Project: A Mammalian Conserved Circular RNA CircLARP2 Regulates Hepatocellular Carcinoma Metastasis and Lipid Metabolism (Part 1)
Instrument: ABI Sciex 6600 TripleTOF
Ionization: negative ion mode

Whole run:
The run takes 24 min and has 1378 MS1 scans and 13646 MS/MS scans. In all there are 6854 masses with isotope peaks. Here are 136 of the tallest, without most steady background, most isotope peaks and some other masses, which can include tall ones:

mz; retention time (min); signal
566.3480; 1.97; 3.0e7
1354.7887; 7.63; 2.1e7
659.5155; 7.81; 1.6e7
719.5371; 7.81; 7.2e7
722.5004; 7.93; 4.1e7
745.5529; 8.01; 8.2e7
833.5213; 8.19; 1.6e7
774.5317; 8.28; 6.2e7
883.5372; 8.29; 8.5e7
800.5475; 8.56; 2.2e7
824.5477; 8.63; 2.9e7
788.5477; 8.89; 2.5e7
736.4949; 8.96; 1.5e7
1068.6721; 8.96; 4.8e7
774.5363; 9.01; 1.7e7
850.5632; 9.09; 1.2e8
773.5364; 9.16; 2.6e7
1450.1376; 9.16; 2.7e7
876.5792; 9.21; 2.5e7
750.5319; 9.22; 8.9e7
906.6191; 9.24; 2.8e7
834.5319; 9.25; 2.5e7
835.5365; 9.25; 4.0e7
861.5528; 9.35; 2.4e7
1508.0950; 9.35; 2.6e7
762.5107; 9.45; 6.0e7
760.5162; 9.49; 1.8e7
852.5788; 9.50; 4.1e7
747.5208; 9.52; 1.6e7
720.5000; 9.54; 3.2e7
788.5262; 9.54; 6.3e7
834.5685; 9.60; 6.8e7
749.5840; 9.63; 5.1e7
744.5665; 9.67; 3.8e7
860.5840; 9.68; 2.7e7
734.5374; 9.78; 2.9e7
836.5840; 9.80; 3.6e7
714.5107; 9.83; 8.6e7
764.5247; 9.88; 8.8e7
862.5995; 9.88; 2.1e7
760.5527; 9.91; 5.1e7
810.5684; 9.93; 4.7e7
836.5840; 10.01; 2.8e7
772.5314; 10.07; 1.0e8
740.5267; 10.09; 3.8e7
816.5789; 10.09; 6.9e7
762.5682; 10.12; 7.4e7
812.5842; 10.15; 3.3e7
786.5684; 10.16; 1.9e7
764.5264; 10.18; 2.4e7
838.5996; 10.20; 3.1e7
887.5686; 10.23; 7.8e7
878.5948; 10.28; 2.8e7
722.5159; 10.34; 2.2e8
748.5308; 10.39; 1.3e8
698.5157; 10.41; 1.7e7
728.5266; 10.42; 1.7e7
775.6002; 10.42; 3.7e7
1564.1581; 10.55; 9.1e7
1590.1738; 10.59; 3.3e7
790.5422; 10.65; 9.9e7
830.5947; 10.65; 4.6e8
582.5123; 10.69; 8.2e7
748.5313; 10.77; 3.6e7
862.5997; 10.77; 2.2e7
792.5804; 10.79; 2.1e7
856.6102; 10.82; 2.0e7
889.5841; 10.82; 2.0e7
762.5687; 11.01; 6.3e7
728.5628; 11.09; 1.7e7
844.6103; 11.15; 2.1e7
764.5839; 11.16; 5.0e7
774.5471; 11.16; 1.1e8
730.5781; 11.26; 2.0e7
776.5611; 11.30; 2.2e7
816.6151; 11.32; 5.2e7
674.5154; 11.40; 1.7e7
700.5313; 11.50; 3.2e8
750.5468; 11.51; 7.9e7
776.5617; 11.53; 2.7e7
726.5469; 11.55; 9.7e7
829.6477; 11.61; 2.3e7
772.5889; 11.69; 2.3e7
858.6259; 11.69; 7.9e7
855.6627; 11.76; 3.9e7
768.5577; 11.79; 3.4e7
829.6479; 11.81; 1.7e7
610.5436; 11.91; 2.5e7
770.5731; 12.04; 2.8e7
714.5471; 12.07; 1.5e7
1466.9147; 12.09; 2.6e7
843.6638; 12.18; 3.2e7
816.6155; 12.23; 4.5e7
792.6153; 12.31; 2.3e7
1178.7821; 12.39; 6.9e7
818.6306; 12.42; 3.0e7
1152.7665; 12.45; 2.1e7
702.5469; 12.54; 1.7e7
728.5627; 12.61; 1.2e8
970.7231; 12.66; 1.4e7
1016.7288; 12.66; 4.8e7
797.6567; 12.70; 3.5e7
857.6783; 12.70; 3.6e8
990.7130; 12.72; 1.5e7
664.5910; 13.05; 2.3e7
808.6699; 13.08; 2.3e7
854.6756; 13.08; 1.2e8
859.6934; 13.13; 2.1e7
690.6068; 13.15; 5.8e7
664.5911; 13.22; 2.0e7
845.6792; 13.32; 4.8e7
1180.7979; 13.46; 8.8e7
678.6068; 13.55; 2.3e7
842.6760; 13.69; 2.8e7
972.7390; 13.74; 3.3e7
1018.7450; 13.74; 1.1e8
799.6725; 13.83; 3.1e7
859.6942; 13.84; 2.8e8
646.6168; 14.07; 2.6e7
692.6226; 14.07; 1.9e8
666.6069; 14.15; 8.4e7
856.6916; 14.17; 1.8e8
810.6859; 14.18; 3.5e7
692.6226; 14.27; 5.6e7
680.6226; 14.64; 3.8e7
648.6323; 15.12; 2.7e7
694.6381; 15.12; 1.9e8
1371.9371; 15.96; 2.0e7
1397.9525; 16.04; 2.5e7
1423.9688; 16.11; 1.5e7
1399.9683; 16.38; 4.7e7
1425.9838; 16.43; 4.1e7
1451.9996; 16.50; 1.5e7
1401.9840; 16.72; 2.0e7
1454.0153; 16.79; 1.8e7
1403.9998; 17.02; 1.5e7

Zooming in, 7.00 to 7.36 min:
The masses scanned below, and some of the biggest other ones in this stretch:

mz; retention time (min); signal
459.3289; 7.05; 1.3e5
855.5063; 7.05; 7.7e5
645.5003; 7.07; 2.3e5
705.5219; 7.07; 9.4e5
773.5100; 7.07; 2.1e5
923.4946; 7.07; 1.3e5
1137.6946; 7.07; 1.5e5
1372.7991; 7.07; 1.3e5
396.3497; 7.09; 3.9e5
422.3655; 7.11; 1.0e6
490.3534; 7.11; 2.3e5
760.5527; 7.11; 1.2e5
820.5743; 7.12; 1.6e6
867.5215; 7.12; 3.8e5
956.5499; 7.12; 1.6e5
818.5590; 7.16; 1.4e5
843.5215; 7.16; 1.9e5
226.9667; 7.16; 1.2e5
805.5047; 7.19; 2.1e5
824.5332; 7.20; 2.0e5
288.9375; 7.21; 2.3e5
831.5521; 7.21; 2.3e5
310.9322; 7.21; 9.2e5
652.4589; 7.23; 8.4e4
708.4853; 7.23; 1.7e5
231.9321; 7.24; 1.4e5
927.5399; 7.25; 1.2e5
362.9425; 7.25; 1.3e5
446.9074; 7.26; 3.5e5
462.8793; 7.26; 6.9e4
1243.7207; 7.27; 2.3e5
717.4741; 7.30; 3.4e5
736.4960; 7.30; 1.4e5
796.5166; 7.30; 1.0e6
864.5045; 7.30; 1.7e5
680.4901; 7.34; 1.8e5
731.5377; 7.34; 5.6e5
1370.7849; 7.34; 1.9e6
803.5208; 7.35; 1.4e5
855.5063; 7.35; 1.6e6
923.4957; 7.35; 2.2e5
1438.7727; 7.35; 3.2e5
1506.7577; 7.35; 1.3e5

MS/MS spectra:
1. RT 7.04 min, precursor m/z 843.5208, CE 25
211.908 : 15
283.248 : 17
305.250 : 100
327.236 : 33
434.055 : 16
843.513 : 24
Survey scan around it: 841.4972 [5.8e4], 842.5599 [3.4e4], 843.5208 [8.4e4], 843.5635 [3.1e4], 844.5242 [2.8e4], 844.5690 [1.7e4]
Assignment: Best ion formula, uncertain: C48H76O10P-.

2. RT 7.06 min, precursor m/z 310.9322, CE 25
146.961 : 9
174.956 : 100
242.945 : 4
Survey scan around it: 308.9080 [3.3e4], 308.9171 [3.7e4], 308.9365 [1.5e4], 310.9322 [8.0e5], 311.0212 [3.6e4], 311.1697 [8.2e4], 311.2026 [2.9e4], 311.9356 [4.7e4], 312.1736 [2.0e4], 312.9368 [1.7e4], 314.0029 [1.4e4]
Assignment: Reads as inorganic or metal-containing ion.

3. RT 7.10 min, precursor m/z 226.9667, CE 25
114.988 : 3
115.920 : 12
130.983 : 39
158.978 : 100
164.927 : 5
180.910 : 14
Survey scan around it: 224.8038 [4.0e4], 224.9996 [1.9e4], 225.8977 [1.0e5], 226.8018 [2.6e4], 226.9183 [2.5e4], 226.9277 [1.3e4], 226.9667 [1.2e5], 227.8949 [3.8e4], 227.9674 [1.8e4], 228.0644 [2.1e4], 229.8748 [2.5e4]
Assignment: Reads as inorganic or metal-containing ion.

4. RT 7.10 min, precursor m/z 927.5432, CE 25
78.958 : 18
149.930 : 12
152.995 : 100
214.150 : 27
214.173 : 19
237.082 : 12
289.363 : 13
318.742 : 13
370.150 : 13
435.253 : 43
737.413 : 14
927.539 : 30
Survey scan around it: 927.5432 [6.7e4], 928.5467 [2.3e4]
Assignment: Best ion formula, uncertain: C52H80O12P-.

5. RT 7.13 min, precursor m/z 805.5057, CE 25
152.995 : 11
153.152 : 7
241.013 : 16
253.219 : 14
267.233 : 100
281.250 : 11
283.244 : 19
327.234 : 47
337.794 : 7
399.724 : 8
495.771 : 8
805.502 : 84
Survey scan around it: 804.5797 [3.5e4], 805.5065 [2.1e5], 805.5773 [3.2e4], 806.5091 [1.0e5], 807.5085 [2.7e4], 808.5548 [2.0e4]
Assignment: Fragments: 327.234 C22H31O2-, 267.233 C17H31O2-. phosphatidylglycerol (or its isomer BMP); PG 17:1_22:6; C45H75O10P; [M-H]-.

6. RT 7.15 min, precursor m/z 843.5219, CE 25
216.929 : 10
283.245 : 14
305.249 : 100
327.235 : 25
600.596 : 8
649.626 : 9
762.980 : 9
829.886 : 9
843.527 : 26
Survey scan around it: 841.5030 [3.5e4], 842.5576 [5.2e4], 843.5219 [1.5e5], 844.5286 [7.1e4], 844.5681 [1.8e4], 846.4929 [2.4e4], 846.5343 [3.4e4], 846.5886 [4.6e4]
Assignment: Ion C48H76O10P-, likely [M-H]- of C48H77O10P; structure open.

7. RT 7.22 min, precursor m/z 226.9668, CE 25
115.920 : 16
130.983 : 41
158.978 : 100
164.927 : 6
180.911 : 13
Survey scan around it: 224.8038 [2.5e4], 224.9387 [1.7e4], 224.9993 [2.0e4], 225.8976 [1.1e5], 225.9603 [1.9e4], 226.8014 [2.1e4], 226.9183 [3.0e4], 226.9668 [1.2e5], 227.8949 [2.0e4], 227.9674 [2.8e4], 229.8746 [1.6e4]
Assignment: Reads as inorganic or metal-containing ion.

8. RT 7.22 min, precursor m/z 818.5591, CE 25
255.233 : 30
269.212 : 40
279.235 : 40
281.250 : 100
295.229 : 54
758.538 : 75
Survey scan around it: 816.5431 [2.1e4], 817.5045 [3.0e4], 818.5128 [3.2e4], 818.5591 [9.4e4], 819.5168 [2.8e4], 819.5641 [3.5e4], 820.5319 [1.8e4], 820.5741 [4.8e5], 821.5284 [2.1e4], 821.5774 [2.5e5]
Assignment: Lipid PC 34:2;O (C42H80NO9P, [M+HCOO]-); chains and positions are not fixed.

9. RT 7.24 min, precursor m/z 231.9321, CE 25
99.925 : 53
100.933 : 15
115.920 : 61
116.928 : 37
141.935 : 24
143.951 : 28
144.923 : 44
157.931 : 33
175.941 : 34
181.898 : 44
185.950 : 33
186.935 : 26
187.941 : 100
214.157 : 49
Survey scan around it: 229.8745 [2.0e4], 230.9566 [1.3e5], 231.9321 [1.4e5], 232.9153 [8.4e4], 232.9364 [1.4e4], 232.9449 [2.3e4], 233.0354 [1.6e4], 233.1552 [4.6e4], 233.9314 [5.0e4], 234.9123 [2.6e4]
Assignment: Reads as inorganic or metal-containing ion.

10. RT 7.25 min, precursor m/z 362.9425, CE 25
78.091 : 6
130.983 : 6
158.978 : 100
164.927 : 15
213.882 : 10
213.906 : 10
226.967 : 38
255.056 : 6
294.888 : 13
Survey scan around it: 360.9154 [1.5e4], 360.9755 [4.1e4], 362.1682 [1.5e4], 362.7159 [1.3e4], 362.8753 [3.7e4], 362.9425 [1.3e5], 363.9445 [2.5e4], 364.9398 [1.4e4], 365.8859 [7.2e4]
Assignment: Reads as inorganic or metal-containing ion.

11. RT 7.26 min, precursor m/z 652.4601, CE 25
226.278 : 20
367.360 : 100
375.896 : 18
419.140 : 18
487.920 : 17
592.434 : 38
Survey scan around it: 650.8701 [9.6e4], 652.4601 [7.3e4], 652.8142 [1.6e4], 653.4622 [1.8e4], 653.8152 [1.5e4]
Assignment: Level 3: LPC 24:0 | C32H66NO7P | [M+HCOO]-.

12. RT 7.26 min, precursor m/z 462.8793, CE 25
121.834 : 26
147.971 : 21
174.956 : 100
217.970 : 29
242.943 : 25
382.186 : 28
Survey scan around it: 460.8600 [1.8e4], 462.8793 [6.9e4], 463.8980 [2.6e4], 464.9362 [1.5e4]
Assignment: Reads as inorganic or metal-containing ion.

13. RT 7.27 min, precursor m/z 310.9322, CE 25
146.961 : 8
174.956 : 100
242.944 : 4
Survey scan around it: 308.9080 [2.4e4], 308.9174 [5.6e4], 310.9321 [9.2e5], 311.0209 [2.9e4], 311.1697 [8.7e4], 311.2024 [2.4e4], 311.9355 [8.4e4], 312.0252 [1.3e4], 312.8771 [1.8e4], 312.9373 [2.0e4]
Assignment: Reads as inorganic or metal-containing ion.

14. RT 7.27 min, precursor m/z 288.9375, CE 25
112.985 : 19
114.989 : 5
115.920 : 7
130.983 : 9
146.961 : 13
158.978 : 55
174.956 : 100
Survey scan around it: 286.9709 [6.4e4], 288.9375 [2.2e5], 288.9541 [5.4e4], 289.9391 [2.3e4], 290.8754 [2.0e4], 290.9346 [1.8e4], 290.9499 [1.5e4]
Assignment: Reads as inorganic or metal-containing ion.

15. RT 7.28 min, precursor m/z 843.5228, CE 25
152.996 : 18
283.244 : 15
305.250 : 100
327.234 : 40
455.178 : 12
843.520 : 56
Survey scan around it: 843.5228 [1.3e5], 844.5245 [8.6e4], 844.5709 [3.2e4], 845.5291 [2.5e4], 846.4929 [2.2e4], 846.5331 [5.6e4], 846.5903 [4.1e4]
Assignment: Fragments: 327.234 C22H31O2-, 305.250 C20H33O2-, 283.244 C21H31-, 152.996 C3H6O5P-. [M-H]- of PG 20:3_22:6, C48H77O10P (rule-based lipid annotation).

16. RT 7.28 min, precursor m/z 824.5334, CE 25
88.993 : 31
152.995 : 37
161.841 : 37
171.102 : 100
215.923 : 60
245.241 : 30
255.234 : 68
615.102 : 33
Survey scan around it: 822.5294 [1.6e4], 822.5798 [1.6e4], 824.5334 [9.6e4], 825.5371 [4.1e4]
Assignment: Best ion formula, uncertain: C41H79NO13P-. Another ion of the same compound would help confirm this.

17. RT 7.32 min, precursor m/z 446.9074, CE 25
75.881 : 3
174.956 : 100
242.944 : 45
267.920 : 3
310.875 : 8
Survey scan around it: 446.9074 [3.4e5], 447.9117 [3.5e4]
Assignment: Reads as inorganic or metal-containing ion.

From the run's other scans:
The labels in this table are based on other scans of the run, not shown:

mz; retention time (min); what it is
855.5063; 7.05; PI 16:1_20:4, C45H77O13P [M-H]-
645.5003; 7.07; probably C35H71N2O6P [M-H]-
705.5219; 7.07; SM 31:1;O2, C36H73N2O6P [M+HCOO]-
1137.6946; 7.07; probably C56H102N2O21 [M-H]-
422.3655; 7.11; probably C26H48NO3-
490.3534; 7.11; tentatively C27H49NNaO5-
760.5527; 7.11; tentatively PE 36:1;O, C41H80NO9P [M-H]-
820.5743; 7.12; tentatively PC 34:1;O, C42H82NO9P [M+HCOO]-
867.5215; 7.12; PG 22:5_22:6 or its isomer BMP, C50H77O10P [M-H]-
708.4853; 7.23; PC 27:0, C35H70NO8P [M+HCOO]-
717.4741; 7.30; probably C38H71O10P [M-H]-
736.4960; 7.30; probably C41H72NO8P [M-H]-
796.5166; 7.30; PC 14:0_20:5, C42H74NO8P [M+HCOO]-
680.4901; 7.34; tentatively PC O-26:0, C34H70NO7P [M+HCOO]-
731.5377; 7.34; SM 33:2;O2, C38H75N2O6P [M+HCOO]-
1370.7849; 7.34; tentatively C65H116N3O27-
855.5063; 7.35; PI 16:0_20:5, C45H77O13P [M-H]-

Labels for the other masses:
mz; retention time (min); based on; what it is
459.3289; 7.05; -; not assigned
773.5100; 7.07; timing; probably [M+HCOO+HCOONa]- of the molecule that gives 705.5219 (SM 31:1;O2)
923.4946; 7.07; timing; probably [M-H+HCOONa]- of the molecule that gives 855.5063 (PI 16:1_20:4)
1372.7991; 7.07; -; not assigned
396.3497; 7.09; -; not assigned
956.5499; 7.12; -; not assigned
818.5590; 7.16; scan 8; PC 34:2;O, C42H80NO9P [M+HCOO]-
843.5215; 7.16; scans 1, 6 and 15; PG 20:3_22:6 or its isomer BMP, C48H77O10P [M-H]-
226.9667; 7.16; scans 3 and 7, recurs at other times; probably an inorganic or metal-containing ion (perhaps background, or a peak's tail)
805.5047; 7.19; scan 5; PG 17:1_22:6 or its isomer BMP, C45H75O10P [M-H]-
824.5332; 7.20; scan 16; tentatively C41H79NO13P-
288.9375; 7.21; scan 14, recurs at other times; probably an inorganic or metal-containing ion (perhaps background, or a peak's tail)
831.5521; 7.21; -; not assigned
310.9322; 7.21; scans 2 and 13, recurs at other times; probably an inorganic or metal-containing ion (perhaps background, or a peak's tail)
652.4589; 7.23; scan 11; LPC 24:0, C32H66NO7P [M+HCOO]-
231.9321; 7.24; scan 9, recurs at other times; probably an inorganic or metal-containing ion (perhaps background, or a peak's tail)
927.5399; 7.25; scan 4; tentatively C52H80O12P-
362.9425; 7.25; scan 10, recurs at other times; probably an inorganic or metal-containing ion (perhaps background, or a peak's tail)
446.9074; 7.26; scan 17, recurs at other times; probably an inorganic or metal-containing ion (perhaps background, or a peak's tail)
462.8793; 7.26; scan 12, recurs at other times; probably an inorganic or metal-containing ion (perhaps background, or a peak's tail)
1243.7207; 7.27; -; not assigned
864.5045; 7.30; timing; probably [M+HCOO+HCOONa]- of the molecule that gives 796.5166 (PC 14:0_20:5)
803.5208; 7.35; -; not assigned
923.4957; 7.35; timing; probably [M-H+HCOONa]- of the molecule that gives 855.5063 (PI 16:0_20:5)
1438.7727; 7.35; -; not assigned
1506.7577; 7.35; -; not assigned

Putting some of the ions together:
- At 7.05 min, 2 masses probably come from one molecule, PI 16:1_20:4 (C45H77O13P): 855.5063 [M-H]- and 923.4946 [M-H+HCOONa]-.
- At 7.07 min, 2 masses probably come from one molecule, SM 31:1;O2 (C36H73N2O6P): 705.5219 [M+HCOO]- and 773.5100 [M+HCOO+HCOONa]-.
- At 7.30 min, 2 masses probably come from one molecule, PC 14:0_20:5 (C42H74NO8P): 796.5166 [M+HCOO]- and 864.5045 [M+HCOO+HCOONa]-.
- At 7.35 min, 2 masses probably come from one molecule, PI 16:0_20:5 (C45H77O13P): 855.5063 [M-H]- and 923.4957 [M-H+HCOONa]-.